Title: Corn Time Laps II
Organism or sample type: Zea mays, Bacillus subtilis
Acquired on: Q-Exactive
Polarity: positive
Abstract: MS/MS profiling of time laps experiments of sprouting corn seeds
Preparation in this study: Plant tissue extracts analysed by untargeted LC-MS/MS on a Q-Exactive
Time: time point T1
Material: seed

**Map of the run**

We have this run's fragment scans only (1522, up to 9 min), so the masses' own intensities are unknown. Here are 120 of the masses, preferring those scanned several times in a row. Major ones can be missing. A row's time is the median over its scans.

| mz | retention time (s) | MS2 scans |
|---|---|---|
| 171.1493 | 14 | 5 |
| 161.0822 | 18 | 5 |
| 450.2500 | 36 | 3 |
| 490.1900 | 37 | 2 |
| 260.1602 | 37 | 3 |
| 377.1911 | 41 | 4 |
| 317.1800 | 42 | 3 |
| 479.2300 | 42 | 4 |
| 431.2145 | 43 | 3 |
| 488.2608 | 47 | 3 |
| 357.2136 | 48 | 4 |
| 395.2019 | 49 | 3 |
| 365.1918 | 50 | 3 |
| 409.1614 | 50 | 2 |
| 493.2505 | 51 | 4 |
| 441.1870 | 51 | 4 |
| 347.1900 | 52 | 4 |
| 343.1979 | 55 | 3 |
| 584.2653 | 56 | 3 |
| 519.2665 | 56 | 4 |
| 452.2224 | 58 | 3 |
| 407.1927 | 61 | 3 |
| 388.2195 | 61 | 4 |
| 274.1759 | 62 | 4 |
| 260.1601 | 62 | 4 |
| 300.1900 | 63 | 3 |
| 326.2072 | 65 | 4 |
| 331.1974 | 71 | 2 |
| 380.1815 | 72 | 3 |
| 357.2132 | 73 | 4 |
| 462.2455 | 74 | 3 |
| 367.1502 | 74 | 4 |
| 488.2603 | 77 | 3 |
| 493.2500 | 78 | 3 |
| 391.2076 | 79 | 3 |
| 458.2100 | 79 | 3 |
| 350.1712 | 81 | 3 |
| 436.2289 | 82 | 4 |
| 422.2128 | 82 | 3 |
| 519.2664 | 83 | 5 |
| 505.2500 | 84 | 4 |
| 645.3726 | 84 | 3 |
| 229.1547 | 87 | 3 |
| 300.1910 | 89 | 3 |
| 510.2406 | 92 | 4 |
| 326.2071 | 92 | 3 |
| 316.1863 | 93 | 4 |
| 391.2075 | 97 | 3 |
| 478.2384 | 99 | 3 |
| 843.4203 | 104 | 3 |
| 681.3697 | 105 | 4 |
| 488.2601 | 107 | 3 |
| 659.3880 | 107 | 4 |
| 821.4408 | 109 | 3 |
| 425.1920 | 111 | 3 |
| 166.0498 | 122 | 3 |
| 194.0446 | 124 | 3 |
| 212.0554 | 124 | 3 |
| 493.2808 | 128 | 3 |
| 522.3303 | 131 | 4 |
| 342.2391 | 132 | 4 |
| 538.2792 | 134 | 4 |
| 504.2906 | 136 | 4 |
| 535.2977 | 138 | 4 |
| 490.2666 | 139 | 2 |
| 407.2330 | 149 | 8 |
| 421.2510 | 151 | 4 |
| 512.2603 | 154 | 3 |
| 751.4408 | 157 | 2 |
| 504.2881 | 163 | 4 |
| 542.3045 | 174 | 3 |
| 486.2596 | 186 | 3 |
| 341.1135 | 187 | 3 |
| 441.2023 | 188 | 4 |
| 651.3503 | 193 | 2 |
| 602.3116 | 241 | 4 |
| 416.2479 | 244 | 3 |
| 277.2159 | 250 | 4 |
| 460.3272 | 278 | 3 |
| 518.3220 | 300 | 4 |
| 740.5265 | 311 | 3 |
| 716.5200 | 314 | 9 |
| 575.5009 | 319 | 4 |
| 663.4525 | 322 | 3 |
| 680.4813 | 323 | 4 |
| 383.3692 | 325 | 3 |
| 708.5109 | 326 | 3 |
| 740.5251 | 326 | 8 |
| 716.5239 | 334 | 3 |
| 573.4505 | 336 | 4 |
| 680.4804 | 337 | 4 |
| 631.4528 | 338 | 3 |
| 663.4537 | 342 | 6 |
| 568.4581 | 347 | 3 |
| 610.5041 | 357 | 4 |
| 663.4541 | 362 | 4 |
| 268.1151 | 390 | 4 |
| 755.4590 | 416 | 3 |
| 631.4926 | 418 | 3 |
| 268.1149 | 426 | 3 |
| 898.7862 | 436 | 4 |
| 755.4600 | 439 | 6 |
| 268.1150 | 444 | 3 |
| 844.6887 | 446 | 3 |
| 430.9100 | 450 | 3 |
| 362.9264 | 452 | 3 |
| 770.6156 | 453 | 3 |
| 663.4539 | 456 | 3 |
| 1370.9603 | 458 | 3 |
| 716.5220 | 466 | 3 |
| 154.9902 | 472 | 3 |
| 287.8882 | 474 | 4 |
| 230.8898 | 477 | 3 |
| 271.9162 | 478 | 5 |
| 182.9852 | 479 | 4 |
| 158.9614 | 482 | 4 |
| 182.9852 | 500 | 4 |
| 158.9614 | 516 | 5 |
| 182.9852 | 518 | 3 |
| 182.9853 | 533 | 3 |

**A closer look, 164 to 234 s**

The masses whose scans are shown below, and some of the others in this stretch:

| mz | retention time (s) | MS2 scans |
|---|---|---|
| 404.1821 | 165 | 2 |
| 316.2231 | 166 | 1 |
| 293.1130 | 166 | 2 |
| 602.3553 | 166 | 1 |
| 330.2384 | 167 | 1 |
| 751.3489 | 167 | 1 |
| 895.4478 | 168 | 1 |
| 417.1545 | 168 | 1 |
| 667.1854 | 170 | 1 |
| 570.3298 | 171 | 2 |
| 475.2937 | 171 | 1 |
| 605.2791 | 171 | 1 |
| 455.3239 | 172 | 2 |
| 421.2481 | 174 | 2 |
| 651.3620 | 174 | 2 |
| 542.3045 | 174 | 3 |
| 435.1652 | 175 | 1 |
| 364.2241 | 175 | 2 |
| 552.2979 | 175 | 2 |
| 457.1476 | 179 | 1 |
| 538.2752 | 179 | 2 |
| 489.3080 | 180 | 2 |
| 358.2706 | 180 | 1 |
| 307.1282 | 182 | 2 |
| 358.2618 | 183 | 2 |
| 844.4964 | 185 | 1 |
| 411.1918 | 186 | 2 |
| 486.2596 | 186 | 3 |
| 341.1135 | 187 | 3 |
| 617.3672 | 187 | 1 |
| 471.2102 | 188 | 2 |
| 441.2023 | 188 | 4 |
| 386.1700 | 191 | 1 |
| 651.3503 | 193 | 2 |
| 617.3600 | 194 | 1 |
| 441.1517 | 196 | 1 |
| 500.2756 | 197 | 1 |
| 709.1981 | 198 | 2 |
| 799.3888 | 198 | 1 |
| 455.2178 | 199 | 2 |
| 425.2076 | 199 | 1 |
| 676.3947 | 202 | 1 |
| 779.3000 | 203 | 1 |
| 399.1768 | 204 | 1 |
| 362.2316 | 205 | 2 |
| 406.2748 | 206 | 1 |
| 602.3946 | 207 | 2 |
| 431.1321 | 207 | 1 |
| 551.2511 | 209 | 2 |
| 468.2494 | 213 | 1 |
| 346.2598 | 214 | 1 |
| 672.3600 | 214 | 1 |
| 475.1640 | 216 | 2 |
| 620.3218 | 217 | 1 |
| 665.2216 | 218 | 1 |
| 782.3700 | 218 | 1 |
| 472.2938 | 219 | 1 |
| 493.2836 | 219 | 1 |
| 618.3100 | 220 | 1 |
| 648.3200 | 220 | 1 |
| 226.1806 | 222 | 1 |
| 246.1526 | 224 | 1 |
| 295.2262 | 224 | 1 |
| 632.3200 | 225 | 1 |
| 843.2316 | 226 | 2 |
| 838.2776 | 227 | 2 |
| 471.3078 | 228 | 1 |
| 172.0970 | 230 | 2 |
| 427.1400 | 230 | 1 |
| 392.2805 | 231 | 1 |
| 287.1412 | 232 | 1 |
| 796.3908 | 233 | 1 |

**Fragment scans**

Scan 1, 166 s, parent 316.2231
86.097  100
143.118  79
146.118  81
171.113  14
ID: Fragment formulas: 171.113 C8H15N2O2+, 146.118 C7H16NO2+, 143.118 C7H15N2O+, 86.097 C5H12N+. Likely formula C15H29N3O4 ([M+H]+, ion C15H30N3O4+).

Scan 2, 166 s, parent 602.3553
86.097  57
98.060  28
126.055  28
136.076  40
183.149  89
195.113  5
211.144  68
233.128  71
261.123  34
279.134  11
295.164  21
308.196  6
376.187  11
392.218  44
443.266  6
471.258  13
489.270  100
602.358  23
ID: Peaks explained: 489.270 C25H37N4O6+, 233.128 C13H17N2O2+, 211.144 C11H19N2O2+, 183.149 C10H19N2O+. Likely formula C31H47N5O7 ([M+H]+, ion C31H48N5O7+). Likely class: Polypeptides.

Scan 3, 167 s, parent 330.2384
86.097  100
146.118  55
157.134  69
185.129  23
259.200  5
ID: Fragments: 185.129 C9H17N2O2+, 157.134 C8H17N2O+, 146.118 C7H16NO2+, 86.097 C5H12N+. Likely formula C16H31N3O4 ([M+H]+, ion C16H32N3O4+). Likely class: Polypeptides.

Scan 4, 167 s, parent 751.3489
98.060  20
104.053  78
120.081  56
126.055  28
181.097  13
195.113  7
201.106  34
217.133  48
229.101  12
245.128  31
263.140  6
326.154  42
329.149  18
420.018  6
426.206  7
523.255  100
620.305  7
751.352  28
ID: Assigned product ions: 217.133 C13H17N2O+, 120.081 C8H10N+, 104.053 C4H10NS+. Likely formula C38H50N6O8S ([M+H]+, ion C38H51N6O8S+). Likely class: Polypeptides.
Structure candidates for C38H50N6O8S [M+H]+, most likely first:
CSCCC(N)C(=O)N1CCCC1C(=O)N1CCCC1C(=O)N1CCCC1C(=O)NC(Cc1ccccc1)C(=O)NC(Cc1ccc(O)cc1)C(=O)O (in silico) 20%
none of these 80%

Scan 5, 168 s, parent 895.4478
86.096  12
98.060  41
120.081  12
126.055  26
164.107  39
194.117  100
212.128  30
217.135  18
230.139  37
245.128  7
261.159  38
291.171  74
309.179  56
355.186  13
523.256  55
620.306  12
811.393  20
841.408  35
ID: Small ions: 120.081 C8H10N+, 86.096 C5H12N+.

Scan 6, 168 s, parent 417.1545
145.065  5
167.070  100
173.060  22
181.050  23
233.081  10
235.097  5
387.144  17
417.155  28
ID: Peaks explained: 387.144 C21H23O7+, 233.081 C13H13O4+, 181.050 C9H9O4+, 173.060 C11H9O2+, 167.070 C9H11O3+, 145.065 C10H9O+. Composition C22H25O8+; not identified further. Likely class: Furanoid lignans.
Structure candidates for C22H26O9 [M+H-H2O]+, most likely first:
Ciwujiatone, COc1cc(C(=O)C2COC(c3cc(OC)c(O)c(OC)c3)C2CO)cc(OC)c1O 34%
none of these 66%

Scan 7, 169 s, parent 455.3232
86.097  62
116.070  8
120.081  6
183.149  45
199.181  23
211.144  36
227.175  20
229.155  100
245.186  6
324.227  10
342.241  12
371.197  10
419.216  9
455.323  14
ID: Fragment formulas: 229.155 C11H21N2O3+, 86.097 C5H12N+. Likely formula C23H42N4O5 ([M+H]+, ion C23H43N4O5+). Likely class: Polypeptides.

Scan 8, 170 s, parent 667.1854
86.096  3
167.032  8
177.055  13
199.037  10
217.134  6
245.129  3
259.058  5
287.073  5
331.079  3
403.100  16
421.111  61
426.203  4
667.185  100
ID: Assigned ions: 199.037 C10H8NaO3+, 177.055 C10H9O3+, 167.032 C6H8NaO4+. [M+Na]+ of C28H36O17; a weak lead is COc1cc(C=CC(=O)OC2C(O)C(CO)OC2(COC(C)=O)OC2OC(COC(C)=O)C(O)C(O)C2OC(C)=O)ccc1O or something close to it. Likely class: Carboxylic acids and derivatives.

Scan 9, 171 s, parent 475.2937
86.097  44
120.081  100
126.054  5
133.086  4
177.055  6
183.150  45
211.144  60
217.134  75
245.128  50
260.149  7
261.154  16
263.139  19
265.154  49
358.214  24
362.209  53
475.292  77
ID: Fragments: 217.134 C13H17N2O+, 120.081 C8H10N+. Likely formula C25H38N4O5 ([M+H]+, ion C25H39N4O5+). Likely class: Polypeptides.
Structure candidates for C25H38N4O5 [M+H]+, most likely first:
CC(C)CC(N)C(=O)N1CCCC1C(=O)NC(Cc1ccccc1)C(=O)NC(C(=O)O)C(C)C (in silico) 9%
CCC(C)C(N)C(=O)N1CCCC1C(=O)NC(Cc1ccccc1)C(=O)NC(C(=O)O)C(C)C (in silico) 7%
none of these 84%

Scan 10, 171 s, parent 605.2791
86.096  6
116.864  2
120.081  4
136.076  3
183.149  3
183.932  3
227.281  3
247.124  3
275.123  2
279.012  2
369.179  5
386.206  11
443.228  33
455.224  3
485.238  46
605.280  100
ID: Precursor loses C6H10O5 to 443.228. Small ions: 120.081 C8H10N+, 86.096 C5H12N+.

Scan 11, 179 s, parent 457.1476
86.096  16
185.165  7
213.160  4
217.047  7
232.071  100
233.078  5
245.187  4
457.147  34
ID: Small ions: 86.096 C5H12N+. Commonly read as 86.096 (leucine or isoleucine immonium), though other structures fit. Candidate ion formulas, none certain: C19H25N2O11+ 0.11.

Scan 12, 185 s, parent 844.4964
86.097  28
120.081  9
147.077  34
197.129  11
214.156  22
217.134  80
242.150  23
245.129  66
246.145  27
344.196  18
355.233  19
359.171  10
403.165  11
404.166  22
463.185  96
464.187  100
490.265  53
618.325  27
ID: Fragment formulas: 245.129 C14H17N2O2+, 242.150 C11H20N3O3+, 217.134 C13H17N2O+, 214.156 C10H20N3O2+, 147.077 C5H11N2O3+, 86.097 C5H12N+. Likely formula C41H65N9O10 ([M+H]+, ion C41H66N9O10+).

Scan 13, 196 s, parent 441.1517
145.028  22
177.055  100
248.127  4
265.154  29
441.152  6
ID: Tentatively syringaresinol, COc1cc(C2OCC3C(c4cc(OC)c(O)c(OC)c4)OCC23)cc(OC)c1O (C22H26O8, [M+Na]+). This ion alone may not settle the call.

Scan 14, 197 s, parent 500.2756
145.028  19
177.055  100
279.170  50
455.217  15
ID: Precursor loses C2H7N to 455.217. Tentative composition C27H38N3O6+.

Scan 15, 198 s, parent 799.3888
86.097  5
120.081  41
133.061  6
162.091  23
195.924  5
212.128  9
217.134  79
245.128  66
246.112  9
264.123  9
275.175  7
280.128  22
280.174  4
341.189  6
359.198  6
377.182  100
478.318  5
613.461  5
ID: Small ions: 120.081 C8H10N+, 86.097 C5H12N+. Commonly read as 120.081 (phenylalanine immonium), though other structures fit.

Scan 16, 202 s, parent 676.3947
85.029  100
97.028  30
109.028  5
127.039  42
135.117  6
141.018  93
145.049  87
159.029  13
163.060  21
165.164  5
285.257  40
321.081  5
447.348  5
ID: Small ions: 165.164 C12H21+, 135.117 C10H15+, 85.029 C4H5O2+. Candidate ion formulas, none certain: C37H59NO8P+ 0.09.

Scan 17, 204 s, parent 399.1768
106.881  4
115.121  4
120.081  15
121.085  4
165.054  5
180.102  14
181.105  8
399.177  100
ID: Small ions: 120.081 C8H10N+. Commonly read as 120.081 (phenylalanine immonium), though other structures fit.

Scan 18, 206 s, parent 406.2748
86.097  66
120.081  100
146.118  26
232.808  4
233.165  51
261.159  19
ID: Small ions: 120.081 C8H10N+, 86.097 C5H12N+. Commonly read as 120.081 (phenylalanine immonium), 86.097 (leucine or isoleucine immonium), though other structures fit.

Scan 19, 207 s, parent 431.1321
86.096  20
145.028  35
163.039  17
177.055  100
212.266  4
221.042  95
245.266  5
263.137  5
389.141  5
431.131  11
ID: Small ions: 86.096 C5H12N+. Commonly read as 86.096 (leucine or isoleucine immonium), though other structures fit. Candidate ion formulas, none certain: C17H23N2O11+ 0.11.

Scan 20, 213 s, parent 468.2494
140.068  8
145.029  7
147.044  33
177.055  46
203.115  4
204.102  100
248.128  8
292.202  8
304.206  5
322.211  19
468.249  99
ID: Assigned product ions: 322.211 C17H28N3O3+, 292.202 C16H26N3O2+, 248.128 C14H18NO3+, 204.102 C12H14NO2+, 177.055 C10H9O3+, 147.044 C9H7O2+. [M+H]+ of C26H33N3O5; a weak lead is COc1cc(C=CC(=O)N(CCCCN)CCCNC(=O)C=Cc2ccc(O)cc2)ccc1O or something close to it.
Structure candidates for C26H33N3O5 [M+H]+, most likely first:
COc1cc(C=CC(=O)N(CCCCN)CCCNC(=O)C=Cc2ccc(O)cc2)ccc1O 16%
COc1cc(C=CC(=O)NCCCCNCCCNC(=O)C=Cc2ccc(O)cc2)ccc1O 8%
COc1cc(C=CC(=O)NCCCCN(CCCN)C(=O)C=Cc2ccc(O)cc2)ccc1O 3%
none of these 73%

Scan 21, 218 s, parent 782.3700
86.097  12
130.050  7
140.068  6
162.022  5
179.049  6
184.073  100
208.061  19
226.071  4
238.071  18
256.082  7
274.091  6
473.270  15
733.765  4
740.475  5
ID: Small ions: 130.050 C5H8NO3+, 86.097 C5H12N+.

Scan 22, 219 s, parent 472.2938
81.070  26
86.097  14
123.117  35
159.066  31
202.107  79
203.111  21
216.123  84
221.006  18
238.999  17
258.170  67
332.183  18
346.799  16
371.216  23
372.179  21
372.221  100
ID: Small ions: 123.117 C9H15+, 86.097 C5H12N+, 81.070 C6H9+. Candidate ion formulas, none certain: C21H46NO8S+ 0.45.

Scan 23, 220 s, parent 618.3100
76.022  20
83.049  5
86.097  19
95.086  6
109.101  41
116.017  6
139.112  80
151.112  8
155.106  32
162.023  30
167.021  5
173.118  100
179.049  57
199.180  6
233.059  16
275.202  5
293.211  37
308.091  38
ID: Fragments: 293.211 C18H29O3+, 173.118 C9H17O3+, 162.023 C5H8NO3S+, 155.106 C9H15O2+, 139.112 C9H15O+, 109.101 C8H13+. Tentative composition C28H48N3O10S+. Likely class: Carboxylic acids and derivatives.

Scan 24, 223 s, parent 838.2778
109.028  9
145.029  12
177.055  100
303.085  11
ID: Fragments: 303.085 C16H15O6+, 177.055 C10H9O3+, 145.029 C9H5O2+, 109.028 C6H5O2+. Smiglaside C (Not validated), COc1cc(C=CC(=O)OCC2OC(CO)(OC3OC(COC(C)=O)C(OC(C)=O)C(O)C3OC(C)=O)C(OC(=O)C=Cc3ccc(O)c(OC)c3)C2O)ccc1O or a close isomer (C38H44O20, [M+NH4]+). Likely class: Carboxylic acids and derivatives.
Structure candidates for C38H44O20 [M+NH4]+, most likely first:
Smiglaside C (Not validated), COc1cc(C=CC(=O)OCC2OC(CO)(OC3OC(COC(C)=O)C(OC(C)=O)C(O)C3OC(C)=O)C(OC(=O)C=Cc3ccc(O)c(OC)c3)C2O)ccc1O 35%
COc1cc(C=CC(=O)OCC2OC(COC(C)=O)(OC3OC(COC(C)=O)C(O)C(O)C3O)C(OC(=O)C=Cc3ccc(O)c(OC)c3)C2OC(C)=O)ccc1O 3%
none of these 62%

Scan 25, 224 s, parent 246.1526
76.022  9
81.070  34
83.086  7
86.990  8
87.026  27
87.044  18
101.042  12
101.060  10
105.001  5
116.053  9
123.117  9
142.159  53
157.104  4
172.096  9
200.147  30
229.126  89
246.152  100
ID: Precursor loses NH3 to 229.126, CH2O2 to 200.147. Fragment formulas: 229.126 C12H21O2S+, 200.147 C11H22NS+, 142.159 C9H20N+, 87.044 C4H7O2+, 87.026 C4H7S+, 81.070 C6H9+. Tentatively 2-octyl-1,3-thiazolidine-4-carboxylic acid, CCCCCCCCC1NC(C(=O)O)CS1 (C12H23NO2S, [M+H]+). Likely class: Carboxylic acids and derivatives.
Structure candidates for C12H23NO2S [M+H]+, most likely first:
2-octyl-1,3-thiazolidine-4-carboxylic acid, CCCCCCCCC1NC(C(=O)O)CS1 64%
none of these 36%

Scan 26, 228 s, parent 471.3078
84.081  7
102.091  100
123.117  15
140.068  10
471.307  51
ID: Peaks explained: 123.117 C9H15+, 102.091 C5H12NO+, 84.081 C5H10N+. Tentative composition C24H43N2O7+.

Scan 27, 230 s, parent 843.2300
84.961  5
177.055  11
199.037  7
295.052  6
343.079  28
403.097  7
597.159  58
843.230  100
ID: Comes out with scan 24, and the two masses fit one molecule, C38H44O20, as [M+NH4]+ there and [M+Na]+ here. Going by this scan only: Fragment formulas: 199.037 C10H8NaO3+, 177.055 C10H9O3+. [M+Na]+ of C38H44O20; a weak lead is COc1cc(C=CC(=O)OCC2OC(COC(C)=O)(OC3OC(COC(C)=O)C(O)C(O)C3O)C(OC(=O)C=Cc3ccc(O)c(OC)c3)C2OC(C)=O)ccc1O or something close to it. Likely class: Carboxylic acids and derivatives.

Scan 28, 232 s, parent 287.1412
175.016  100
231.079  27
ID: Precursor loses C4H8 to 231.079. Fragment formulas: 231.079 C10H16O4P+, 175.016 C6H8O4P+. Tentatively dibutyl phenyl phosphate, CCCCOP(=O)(OCCCC)Oc1ccccc1 (C14H23O4P, [M+H]+). Likely class: Organic phosphoric acids and derivatives.
Structure candidates for C14H23O4P [M+H]+, most likely first:
dibutyl phenyl phosphate, CCCCOP(=O)(OCCCC)Oc1ccccc1 56%
none of these 44%

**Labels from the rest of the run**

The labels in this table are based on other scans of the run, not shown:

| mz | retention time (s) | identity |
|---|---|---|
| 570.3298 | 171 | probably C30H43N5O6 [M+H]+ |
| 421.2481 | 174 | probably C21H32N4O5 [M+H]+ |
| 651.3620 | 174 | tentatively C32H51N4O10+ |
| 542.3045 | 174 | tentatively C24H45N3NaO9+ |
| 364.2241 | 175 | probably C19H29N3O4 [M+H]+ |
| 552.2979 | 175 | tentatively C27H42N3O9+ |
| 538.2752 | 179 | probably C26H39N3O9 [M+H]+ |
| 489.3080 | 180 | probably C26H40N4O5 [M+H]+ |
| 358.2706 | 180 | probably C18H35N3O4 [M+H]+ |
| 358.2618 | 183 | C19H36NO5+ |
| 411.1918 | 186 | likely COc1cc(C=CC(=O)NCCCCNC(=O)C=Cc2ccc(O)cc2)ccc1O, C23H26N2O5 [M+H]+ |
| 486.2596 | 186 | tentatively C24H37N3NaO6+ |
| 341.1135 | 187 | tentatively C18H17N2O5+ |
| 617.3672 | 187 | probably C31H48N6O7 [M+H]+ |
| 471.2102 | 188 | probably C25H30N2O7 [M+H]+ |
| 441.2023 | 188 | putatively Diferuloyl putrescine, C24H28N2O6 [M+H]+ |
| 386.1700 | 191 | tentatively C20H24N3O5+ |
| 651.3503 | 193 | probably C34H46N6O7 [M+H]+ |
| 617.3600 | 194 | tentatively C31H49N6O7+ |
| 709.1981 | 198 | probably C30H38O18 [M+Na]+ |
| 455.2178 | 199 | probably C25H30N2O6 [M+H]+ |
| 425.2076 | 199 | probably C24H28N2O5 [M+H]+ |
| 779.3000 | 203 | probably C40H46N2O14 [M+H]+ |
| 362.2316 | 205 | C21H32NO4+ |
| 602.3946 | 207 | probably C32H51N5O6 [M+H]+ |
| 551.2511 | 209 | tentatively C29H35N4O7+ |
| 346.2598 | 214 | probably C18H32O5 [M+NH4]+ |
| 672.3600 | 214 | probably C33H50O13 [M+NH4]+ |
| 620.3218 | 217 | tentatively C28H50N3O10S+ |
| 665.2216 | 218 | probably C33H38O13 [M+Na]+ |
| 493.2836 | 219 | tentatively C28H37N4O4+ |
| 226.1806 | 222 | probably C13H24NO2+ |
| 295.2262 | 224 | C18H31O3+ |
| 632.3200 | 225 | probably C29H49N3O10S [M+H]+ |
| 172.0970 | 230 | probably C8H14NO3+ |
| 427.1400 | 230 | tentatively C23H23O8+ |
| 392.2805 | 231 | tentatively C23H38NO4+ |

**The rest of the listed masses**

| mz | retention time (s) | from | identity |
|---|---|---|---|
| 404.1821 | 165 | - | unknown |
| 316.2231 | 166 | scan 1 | probably C15H29N3O4 [M+H]+ |
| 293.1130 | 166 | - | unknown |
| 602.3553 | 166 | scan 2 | probably C31H47N5O7 [M+H]+ |
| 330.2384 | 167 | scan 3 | probably C16H31N3O4 [M+H]+ |
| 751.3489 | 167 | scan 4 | probably C38H50N6O8S [M+H]+ |
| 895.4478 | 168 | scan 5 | unknown |
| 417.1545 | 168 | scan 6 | C22H25O8+ |
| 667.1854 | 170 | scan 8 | tentatively COc1cc(C=CC(=O)OC2C(O)C(CO)OC2(COC(C)=O)OC2OC(COC(C)=O)C(O)C(O)C2OC(C)=O)ccc1O or an isomer, C28H36O17 [M+Na]+ |
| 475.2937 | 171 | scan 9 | probably C25H38N4O5 [M+H]+ |
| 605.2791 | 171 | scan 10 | unknown |
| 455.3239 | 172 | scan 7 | probably C23H42N4O5 [M+H]+ |
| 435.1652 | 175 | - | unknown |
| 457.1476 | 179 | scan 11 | unknown |
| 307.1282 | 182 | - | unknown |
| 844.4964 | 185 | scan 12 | probably C41H65N9O10 [M+H]+ |
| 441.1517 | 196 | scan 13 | tentatively syringaresinol, C22H26O8 [M+Na]+ |
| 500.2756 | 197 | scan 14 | tentatively C27H38N3O6+ |
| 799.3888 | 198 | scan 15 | unknown |
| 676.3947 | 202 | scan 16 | unknown |
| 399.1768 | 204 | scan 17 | unknown |
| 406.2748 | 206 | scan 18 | unknown |
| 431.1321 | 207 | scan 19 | unknown |
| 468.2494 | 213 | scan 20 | tentatively COc1cc(C=CC(=O)N(CCCCN)CCCNC(=O)C=Cc2ccc(O)cc2)ccc1O or an isomer, C26H33N3O5 [M+H]+ |
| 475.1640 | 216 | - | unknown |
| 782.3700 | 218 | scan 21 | unknown |
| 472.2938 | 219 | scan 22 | unknown |
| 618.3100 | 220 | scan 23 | tentatively C28H48N3O10S+ |
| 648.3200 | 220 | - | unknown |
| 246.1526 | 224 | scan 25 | tentatively 2-octyl-1,3-thiazolidine-4-carboxylic acid, C12H23NO2S [M+H]+ |
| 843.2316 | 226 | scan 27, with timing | tentatively COc1cc(C=CC(=O)OCC2OC(COC(C)=O)(OC3OC(COC(C)=O)C(O)C(O)C3O)C(OC(=O)C=Cc3ccc(O)c(OC)c3)C2OC(C)=O)ccc1O or an isomer, C38H44O20 [M+Na]+, though it may just be [M+Na]+ of the molecule that gives 838.2776 (Smiglaside C (Not validated) or an isomer) |
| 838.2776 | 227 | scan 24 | Smiglaside C (Not validated) or an isomer, C38H44O20 [M+NH4]+ |
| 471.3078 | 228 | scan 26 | tentatively C24H43N2O7+ |
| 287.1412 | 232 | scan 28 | tentatively dibutyl phenyl phosphate, C14H23O4P [M+H]+, usually a lab contaminant |
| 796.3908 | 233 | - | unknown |